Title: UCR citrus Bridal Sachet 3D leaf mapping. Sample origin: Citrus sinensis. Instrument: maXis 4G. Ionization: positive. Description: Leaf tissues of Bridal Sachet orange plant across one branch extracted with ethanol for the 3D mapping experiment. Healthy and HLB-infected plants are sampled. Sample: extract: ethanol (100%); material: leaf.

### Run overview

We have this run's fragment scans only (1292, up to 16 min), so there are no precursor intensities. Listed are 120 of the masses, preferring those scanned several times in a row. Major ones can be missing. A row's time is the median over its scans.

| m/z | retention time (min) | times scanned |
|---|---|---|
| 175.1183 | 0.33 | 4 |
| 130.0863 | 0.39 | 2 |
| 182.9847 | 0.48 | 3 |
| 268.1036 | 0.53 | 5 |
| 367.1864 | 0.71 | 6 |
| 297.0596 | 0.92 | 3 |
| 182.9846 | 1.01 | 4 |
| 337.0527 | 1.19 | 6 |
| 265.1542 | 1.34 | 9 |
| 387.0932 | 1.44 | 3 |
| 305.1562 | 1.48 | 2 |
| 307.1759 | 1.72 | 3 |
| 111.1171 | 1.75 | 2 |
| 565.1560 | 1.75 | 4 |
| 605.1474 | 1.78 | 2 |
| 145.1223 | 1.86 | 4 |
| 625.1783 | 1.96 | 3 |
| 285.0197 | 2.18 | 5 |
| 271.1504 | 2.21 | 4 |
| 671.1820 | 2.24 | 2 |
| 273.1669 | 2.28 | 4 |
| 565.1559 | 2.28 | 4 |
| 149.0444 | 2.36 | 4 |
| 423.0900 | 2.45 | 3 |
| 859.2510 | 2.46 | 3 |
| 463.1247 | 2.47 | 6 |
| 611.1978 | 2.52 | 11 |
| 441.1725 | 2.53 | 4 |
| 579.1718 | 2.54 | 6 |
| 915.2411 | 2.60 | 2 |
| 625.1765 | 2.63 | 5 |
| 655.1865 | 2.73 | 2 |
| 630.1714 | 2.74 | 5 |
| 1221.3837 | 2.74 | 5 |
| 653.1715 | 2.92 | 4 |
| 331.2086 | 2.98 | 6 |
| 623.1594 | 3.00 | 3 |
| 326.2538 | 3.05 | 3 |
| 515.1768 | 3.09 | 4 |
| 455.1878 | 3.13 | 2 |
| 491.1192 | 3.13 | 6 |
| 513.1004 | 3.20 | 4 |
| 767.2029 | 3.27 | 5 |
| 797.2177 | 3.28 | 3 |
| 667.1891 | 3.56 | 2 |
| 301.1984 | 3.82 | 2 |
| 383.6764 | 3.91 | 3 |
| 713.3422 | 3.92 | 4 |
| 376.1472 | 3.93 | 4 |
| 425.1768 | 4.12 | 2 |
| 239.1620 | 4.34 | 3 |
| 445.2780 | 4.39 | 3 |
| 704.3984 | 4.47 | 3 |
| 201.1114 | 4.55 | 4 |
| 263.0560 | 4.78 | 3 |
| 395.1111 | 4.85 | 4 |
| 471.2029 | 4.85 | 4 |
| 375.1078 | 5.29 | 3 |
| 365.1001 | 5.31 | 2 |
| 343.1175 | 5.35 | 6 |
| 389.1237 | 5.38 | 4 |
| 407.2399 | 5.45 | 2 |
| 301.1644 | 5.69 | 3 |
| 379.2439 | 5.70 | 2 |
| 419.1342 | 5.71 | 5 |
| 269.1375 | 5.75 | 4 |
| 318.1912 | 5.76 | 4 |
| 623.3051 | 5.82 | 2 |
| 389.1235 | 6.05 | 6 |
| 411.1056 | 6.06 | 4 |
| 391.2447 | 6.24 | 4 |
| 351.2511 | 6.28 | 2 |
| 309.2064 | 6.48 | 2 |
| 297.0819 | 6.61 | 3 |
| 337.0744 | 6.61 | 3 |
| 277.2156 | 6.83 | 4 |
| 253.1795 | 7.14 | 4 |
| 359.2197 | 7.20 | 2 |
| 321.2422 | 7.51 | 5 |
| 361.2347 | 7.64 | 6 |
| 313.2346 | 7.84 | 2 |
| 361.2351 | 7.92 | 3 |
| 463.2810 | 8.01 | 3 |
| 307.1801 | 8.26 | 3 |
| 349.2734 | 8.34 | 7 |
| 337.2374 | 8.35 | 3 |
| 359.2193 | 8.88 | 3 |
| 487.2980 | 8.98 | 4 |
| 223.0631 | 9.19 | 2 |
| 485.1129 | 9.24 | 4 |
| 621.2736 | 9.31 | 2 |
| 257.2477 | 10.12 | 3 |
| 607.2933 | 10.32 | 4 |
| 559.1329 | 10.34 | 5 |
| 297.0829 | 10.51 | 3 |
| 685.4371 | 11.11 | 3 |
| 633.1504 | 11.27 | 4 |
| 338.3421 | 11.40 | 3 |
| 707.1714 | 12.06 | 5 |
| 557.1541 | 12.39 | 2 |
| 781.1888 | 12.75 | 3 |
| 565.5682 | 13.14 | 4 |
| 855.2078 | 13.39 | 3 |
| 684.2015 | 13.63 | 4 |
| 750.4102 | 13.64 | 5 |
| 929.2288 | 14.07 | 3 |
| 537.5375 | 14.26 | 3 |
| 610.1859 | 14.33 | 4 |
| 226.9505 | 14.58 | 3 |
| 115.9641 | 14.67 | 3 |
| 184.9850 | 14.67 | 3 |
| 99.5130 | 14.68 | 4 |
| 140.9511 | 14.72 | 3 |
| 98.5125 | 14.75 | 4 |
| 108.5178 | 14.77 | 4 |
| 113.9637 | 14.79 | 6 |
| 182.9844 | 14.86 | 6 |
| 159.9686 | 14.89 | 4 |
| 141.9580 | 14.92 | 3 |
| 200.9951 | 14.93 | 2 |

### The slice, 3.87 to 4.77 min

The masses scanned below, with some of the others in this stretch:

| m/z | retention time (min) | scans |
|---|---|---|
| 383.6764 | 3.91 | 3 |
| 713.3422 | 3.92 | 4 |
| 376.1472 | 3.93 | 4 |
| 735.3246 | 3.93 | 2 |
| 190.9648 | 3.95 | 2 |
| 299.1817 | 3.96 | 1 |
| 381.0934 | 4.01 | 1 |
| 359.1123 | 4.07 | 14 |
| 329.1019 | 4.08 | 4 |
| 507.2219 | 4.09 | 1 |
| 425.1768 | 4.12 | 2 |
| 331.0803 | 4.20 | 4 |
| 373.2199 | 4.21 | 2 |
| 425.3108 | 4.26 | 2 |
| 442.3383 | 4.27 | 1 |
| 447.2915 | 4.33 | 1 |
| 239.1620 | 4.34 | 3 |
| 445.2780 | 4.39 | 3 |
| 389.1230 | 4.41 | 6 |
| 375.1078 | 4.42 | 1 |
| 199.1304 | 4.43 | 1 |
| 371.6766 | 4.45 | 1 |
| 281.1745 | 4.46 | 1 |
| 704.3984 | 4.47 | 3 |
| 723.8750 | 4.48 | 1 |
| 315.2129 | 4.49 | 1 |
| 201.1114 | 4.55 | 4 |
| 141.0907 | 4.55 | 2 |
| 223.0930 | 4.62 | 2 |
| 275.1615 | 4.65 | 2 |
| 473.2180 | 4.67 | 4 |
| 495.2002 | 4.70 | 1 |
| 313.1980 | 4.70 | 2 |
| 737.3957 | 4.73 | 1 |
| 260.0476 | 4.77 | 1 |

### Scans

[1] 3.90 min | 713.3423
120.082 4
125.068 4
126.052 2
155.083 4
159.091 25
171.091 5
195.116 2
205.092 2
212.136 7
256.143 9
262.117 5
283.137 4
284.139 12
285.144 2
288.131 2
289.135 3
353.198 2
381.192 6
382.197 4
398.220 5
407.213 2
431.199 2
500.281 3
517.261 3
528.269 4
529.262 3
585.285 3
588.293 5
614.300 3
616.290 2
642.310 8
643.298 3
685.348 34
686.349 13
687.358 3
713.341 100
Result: Ion C37H45N8O7+, likely [M+H]+ of C37H44N8O7; structure open. Likely class: Carboxylic acids and derivatives.
Peak assignments:
  m/z 713.341 C37H45N8O7+ (precursor)
  m/z 685.348 C36H45N8O6+ (CO lost)
  m/z 643.298 C33H39N8O6+ (C4H6O lost)
  m/z 616.290 C32H38N7O6+ (C5H7NO lost)
  m/z 614.300 C34H40N5O6+ (C3H5N3O lost)
  m/z 284.139 C16H18N3O2+
  m/z 262.117 C13H16N3O3+
  m/z 256.143 C15H18N3O+
  m/z 195.116 C15H15+
  m/z 171.091 C11H11N2+
  m/z 159.091 C10H11N2+
  m/z 120.082 C8H10N+
Candidates for C37H44N8O7 [M+H]+, with the chance of each:
  CC1NC(=O)CNC(=O)CNC(=O)C(Cc2ccccc2)NC(=O)C(Cc2c[nH]c3ccccc23)NC(=O)C2CCCN2C(=O)C2CCCN2C1=O (in silico): 0.21
  something else: 0.79

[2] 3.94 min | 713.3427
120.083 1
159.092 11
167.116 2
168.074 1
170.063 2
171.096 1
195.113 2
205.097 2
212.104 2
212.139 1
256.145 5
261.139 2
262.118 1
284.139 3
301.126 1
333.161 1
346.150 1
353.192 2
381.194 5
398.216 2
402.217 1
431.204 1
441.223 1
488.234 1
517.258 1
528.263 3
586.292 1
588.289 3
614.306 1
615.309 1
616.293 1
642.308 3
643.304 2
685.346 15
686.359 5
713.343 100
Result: Ion C37H45N8O7+, likely [M+H]+ of C37H44N8O7; structure open. Likely class: Carboxylic acids and derivatives.
Peak assignments:
  m/z 713.343 C37H45N8O7+ (precursor)
  m/z 685.346 C36H45N8O6+ (CO lost)
  m/z 614.306 C33H40N7O5+ (C4H5NO2 lost)
  m/z 346.150 C16H20N5O4+
  m/z 284.139 C16H18N3O2+
  m/z 262.118 C13H16N3O3+
  m/z 212.139 C10H18N3O2+
  m/z 205.097 C11H13N2O2+
  m/z 195.113 C10H15N2O2+
  m/z 159.092 C10H11N2+
Candidates for C37H44N8O7 [M+H]+, with the chance of each:
  CC1NC(=O)CNC(=O)CNC(=O)C(Cc2ccccc2)NC(=O)C(Cc2c[nH]c3ccccc23)NC(=O)C2CCCN2C(=O)C2CCCN2C1=O (in silico): 0.21
  something else: 0.79

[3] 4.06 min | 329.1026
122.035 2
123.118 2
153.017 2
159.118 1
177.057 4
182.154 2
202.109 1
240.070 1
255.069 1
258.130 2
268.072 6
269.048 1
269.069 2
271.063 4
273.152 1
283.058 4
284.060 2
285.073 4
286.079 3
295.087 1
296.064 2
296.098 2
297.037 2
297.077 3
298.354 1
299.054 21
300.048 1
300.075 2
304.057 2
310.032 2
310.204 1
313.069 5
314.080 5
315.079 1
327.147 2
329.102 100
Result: Ion C18H17O6+, likely [M+H]+ of C18H16O6; structure open. Likely class: Flavonoids.
Peak assignments:
  m/z 329.102 C18H17O6+ (precursor)
  m/z 313.069 C17H13O6+ (CH4 lost)
  m/z 299.054 C16H11O6+ (C2H6 lost)
  m/z 297.077 C17H13O5+ (CH4O lost)
  m/z 285.073 C16H13O5+ (C2H4O lost)
  m/z 283.058 C16H11O5+ (C2H6O lost)
  m/z 153.017 C7H5O4+
Candidates for C18H16O6 [M+H]+, with the chance of each:
  4'-Hydroxy-5,6,7-trimethoxyflavone, COc1cc2oc(-c3ccc(O)cc3)cc(=O)c2c(OC)c1OC: 0.33
  5-hydroxy-3,7-dimethoxy-2-(3-methoxyphenyl)chromen-4-one, COc1cccc(-c2oc3cc(OC)cc(O)c3c(=O)c2OC)c1: 0.08
  6-hydroxy-2-(2,3,4-trimethoxyphenyl)chromen-4-one, COc1ccc(-c2cc(=O)c3cc(O)ccc3o2)c(OC)c1OC: 0.07
  7-hydroxy-2-(2,3,4-trimethoxyphenyl)chromen-4-one, COc1ccc(-c2cc(=O)c3ccc(O)cc3o2)c(OC)c1OC: 0.03
  2-(3-hydroxyphenyl)-5,6,7-trimethoxychromen-4-one, COc1cc2oc(-c3cccc(O)c3)cc(=O)c2c(OC)c1OC: 0.03
  something else: 0.46

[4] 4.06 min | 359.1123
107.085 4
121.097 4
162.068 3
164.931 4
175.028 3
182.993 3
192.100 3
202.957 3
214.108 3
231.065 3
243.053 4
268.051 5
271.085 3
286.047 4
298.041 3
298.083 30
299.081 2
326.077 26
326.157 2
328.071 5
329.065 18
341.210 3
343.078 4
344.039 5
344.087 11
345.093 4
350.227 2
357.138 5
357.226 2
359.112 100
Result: Ion C19H19O7+, likely [M+H]+ of C19H18O7; structure open. Likely class: Flavonoids.
Peak assignments:
  m/z 359.112 C19H19O7+ (precursor)
  m/z 343.078 C18H15O7+ (CH4 lost)
  m/z 329.065 C17H13O7+ (C2H6 lost)
  m/z 231.065 C13H11O4+
  m/z 107.085 C8H11+

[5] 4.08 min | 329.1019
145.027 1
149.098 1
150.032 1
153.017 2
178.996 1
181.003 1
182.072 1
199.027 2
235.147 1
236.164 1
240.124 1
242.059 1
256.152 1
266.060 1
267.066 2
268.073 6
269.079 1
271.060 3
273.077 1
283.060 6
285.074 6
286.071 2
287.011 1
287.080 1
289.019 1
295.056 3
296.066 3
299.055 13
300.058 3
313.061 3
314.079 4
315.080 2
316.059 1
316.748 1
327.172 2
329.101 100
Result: Ion C18H17O6+, likely [M+H]+ of C18H16O6; structure open. Likely class: Flavonoids.
Peak assignments:
  m/z 329.101 C18H17O6+ (precursor)
  m/z 299.055 C16H11O6+ (C2H6 lost)
  m/z 295.056 C17H11O5+
  m/z 285.074 C16H13O5+ (C2H4O lost)
  m/z 283.060 C16H11O5+ (C2H6O lost)
  m/z 273.077 C15H13O5+ (C3H4O lost)
  m/z 271.060 C15H11O5+ (C3H6O lost)
  m/z 269.079 C16H13O4+ (C2H4O2 lost)
  m/z 267.066 C16H11O4+ (C2H6O2 lost)
  m/z 153.017 C7H5O4+
  m/z 145.027 C9H5O2+
Candidates for C18H16O6 [M+H]+, with the chance of each:
  6-hydroxy-2-(2,3,4-trimethoxyphenyl)chromen-4-one, COc1ccc(-c2cc(=O)c3cc(O)ccc3o2)c(OC)c1OC: 0.09
  4'-Hydroxy-5,6,7-trimethoxyflavone, COc1cc2oc(-c3ccc(O)cc3)cc(=O)c2c(OC)c1OC: 0.08
  7-hydroxy-2-(2,3,4-trimethoxyphenyl)chromen-4-one, COc1ccc(-c2cc(=O)c3ccc(O)cc3o2)c(OC)c1OC: 0.07
  2-(2-hydroxyphenyl)-5,6,7-trimethoxychromen-4-one, COc1cc2oc(-c3ccccc3O)cc(=O)c2c(OC)c1OC: 0.05
  something else: 0.71

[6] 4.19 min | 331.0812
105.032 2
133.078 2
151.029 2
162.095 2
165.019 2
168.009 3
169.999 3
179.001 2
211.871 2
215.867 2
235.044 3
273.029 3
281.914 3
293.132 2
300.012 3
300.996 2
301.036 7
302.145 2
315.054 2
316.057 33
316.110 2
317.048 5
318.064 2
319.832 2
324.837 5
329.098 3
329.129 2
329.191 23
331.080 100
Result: Ion formula C17H15O7+; adduct and structure open. Likely class: Flavonoids.
Peak assignments:
  m/z 331.080 C17H15O7+ (precursor)
  m/z 301.036 C15H9O7+ (C2H6 lost)
  m/z 165.019 C8H5O4+
  m/z 105.032 C7H5O+

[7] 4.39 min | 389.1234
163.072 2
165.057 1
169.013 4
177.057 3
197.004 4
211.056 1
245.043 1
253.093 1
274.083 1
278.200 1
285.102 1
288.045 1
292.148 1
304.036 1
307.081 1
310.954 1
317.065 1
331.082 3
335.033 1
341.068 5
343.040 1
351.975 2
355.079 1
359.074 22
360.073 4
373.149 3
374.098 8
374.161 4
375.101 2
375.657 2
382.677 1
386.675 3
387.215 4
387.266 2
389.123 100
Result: Ion C20H21O8+, likely [M+H]+ of C20H20O8; structure open. Likely class: Flavonoids.
Peak assignments:
  m/z 389.123 C20H21O8+ (precursor)
  m/z 359.074 C18H15O8+ (C2H6 lost)
  m/z 355.079 C19H15O7+
  m/z 331.082 C17H15O7+ (C3H6O lost)
  m/z 317.065 C16H13O7+ (C4H8O lost)
  m/z 307.081 C15H15O7+ (C5H6O lost)
  m/z 245.043 C13H9O5+
  m/z 169.013 C7H5O5+
Candidates for C20H20O8 [M+H]+, with the chance of each:
  UNII-8YB4C23QVN, COc1ccc(-c2cc(=O)c3c(OC)c(OC)c(O)c(OC)c3o2)cc1OC: 0.19
  5-Demethylnobiletin, COc1ccc(-c2cc(=O)c3c(O)c(OC)c(OC)c(OC)c3o2)cc1OC: 0.10
  something else: 0.71

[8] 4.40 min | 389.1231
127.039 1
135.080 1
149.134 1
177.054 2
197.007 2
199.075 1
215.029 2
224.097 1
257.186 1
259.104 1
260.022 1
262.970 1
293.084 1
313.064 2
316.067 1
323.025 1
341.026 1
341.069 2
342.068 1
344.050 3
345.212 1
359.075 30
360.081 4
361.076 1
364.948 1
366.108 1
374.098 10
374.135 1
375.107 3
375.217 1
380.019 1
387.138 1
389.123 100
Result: Ion C20H21O8+, likely [M+H]+ of C20H20O8; structure open. Likely class: Flavonoids.
Peak assignments:
  m/z 389.123 C20H21O8+ (precursor)
  m/z 375.107 C19H19O8+ (CH2 lost)
  m/z 359.075 C18H15O8+ (C2H6 lost)
  m/z 197.007 C8H5O6+
  m/z 177.054 C10H9O3+

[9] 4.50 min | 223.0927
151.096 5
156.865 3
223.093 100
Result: Ion C10H16NaO4+, likely [M+Na]+ of C10H16O4; structure open. Another ion of the same compound would help confirm this.
Peak assignments:
  m/z 223.093 C10H16NaO4+ (precursor)
  m/z 151.096 C6H15O4+ (C4HNa lost)

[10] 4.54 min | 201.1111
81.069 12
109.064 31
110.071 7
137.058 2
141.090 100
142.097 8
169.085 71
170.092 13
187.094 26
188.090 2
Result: Comes out with scan 9, and the two masses fit one molecule, C10H16O4, as [M+Na]+ there and [M+H]+ here. So this ion is probably C10H17O4+.
Peak assignments:
  m/z 169.085 C9H13O3+ (CH4O lost)
  m/z 141.090 C8H13O2+ (C2H4O2 lost)
  m/z 109.064 C7H9O+ (C3H8O3 lost)
  m/z 81.069 C6H9+
Candidates for C10H16O4 [M+H]+, with the chance of each:
  dimethyl cyclohexanedicarboxylate, COC(=O)C1CCC(C(=O)OC)CC1: 0.21
  dimethyl cyclohexane-1,1-dicarboxylate, COC(=O)C1(C(=O)OC)CCCCC1: 0.08
  dimethyl (1R,2R)-cyclohexane-1,2-dicarboxylate, COC(=O)C1CCCCC1C(=O)OC: 0.04
  dimethyl 3-methylcyclopentane-1,1-dicarboxylate, COC(=O)C1(C(=O)OC)CCC(C)C1: 0.04
  something else: 0.63

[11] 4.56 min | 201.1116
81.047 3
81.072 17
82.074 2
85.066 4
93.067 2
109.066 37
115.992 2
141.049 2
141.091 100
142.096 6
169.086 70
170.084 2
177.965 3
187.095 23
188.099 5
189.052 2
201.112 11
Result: Comes out with scan 9, and together they fit one molecule, C10H16O4, as [M+Na]+ there and [M+H]+ here. The ion is then C10H17O4+.
Peak assignments:
  m/z 201.112 C10H17O4+ (precursor)
  m/z 187.095 C9H15O4+ (CH2 lost)
  m/z 169.086 C9H13O3+ (CH4O lost)
  m/z 141.091 C8H13O2+ (C2H4O2 lost)
  m/z 109.066 C7H9O+ (C3H8O3 lost)
Candidates for C10H16O4 [M+H]+, with the chance of each:
  dimethyl cyclohexanedicarboxylate, COC(=O)C1CCC(C(=O)OC)CC1: 0.21
  dimethyl cyclohexane-1,1-dicarboxylate, COC(=O)C1(C(=O)OC)CCCCC1: 0.08
  dimethyl (1R,2R)-cyclohexane-1,2-dicarboxylate, COC(=O)C1CCCCC1C(=O)OC: 0.04
  dimethyl 3-methylcyclopentane-1,1-dicarboxylate, COC(=O)C1(C(=O)OC)CCC(C)C1: 0.04
  something else: 0.63

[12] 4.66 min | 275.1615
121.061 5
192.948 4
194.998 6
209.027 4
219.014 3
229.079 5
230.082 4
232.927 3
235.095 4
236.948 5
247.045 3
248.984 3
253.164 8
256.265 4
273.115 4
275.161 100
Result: Ion formula C15H24NaO3+; adduct and structure open. Another ion of the same compound would help confirm this.

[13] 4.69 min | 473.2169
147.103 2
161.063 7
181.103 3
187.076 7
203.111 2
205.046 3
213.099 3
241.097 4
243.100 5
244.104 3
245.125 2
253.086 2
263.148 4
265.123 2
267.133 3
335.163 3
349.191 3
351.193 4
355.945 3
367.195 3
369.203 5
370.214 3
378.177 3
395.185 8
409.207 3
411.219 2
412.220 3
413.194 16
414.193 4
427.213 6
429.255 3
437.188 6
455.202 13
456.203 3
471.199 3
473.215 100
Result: Tentative composition C26H33O8+.
Peak assignments:
  m/z 473.215 C26H33O8+ (precursor)
  m/z 455.202 C26H31O7+ (H2O lost)
  m/z 427.213 C25H31O6+ (CH2O2 lost)
  m/z 413.194 C24H29O6+ (C2H4O2 lost)
  m/z 411.219 C25H31O5+ (CH2O3 lost)
  m/z 395.185 C24H27O5+ (C2H6O3 lost)
  m/z 369.203 C23H29O4+
  m/z 351.193 C23H27O3+
  m/z 335.163 C22H23O3+
  m/z 265.123 C18H17O2+
  m/z 263.148 C12H23O6+
  m/z 253.086 C16H13O3+
  m/z 243.100 C15H15O3+
  m/z 187.076 C12H11O2+

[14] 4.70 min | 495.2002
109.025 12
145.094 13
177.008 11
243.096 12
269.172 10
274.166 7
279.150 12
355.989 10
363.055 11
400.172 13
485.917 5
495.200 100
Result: Tentative composition C26H32NaO8+. Another ion of the same compound would help confirm this.

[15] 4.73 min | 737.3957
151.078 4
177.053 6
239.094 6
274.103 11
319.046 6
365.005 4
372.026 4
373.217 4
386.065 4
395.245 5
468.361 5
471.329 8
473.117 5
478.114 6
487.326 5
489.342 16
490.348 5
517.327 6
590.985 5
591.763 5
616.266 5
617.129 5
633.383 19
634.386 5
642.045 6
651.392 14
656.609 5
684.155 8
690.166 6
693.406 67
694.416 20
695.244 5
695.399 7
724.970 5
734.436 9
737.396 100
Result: Tentative composition C43H53N4O7+. A better scan would help confirm this.

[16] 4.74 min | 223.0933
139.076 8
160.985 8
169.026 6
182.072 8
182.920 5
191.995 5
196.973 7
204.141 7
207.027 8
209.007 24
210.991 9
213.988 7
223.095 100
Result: Likely siloxane background ion. A better scan would help confirm this.

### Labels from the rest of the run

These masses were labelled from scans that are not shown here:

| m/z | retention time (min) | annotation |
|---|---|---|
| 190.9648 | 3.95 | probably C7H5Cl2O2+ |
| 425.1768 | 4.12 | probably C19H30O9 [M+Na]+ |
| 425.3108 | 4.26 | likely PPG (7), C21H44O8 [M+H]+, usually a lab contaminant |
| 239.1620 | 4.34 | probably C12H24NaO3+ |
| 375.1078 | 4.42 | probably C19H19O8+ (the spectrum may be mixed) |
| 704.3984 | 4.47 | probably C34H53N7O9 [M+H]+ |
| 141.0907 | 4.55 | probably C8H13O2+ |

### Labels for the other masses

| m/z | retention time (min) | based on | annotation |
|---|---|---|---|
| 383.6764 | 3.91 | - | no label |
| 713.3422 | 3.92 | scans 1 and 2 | probably C37H44N8O7 [M+H]+ |
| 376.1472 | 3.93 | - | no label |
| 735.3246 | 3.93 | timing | probably [M+Na]+ of the molecule that gives 713.3422 (C37H44N8O7) |
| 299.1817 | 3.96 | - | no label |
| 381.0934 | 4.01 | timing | probably [M+Na]+ of the molecule that gives 359.1123 (C19H18O7) |
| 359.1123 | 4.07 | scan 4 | probably C19H18O7 [M+H]+ |
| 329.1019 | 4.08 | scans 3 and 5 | probably C18H16O6 [M+H]+ |
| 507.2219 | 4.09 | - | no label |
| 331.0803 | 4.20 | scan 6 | C17H15O7+ |
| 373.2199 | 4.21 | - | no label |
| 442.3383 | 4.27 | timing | probably [M+NH4]+ of the molecule that gives 425.3108 (likely PPG (7)), usually a lab contaminant |
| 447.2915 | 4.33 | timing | probably [M+Na]+ of the molecule that gives 425.3108 (likely PPG (7)), usually a lab contaminant |
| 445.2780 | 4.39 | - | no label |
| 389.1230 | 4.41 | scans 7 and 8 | probably C20H20O8 [M+H]+ |
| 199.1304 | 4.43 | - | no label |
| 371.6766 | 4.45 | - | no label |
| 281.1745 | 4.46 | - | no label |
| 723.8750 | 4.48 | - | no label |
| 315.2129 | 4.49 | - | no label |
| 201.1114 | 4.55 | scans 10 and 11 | probably C10H16O4 [M+H]+ |
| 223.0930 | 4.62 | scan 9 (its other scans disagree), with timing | probably [M+Na]+ of the molecule that gives 201.1114 (C10H16O4) |
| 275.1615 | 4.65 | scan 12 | probably C15H24NaO3+ |
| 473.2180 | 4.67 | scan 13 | tentatively C26H33O8+ |
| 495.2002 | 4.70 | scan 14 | tentatively C26H32NaO8+ |
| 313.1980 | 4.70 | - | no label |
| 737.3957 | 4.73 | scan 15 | tentatively C43H53N4O7+ |
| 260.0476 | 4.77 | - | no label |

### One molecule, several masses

- At 3.92 min, 2 masses probably come from one molecule, C37H44N8O7: 713.3422 [M+H]+ and 735.3246 [M+Na]+.
- At 4.07 min, 2 masses probably come from one molecule, C19H18O7: 359.1123 [M+H]+ and 381.0934 [M+Na]+.
- At 4.26 min, 3 masses probably come from one molecule, likely PPG (7) (C21H44O8), usually a lab contaminant: 425.3108 [M+H]+, 447.2915 [M+Na]+ and 442.3383 [M+NH4]+.
- At 4.55 min, 2 masses probably come from one molecule, C10H16O4: 201.1114 [M+H]+ and 223.0930 [M+Na]+.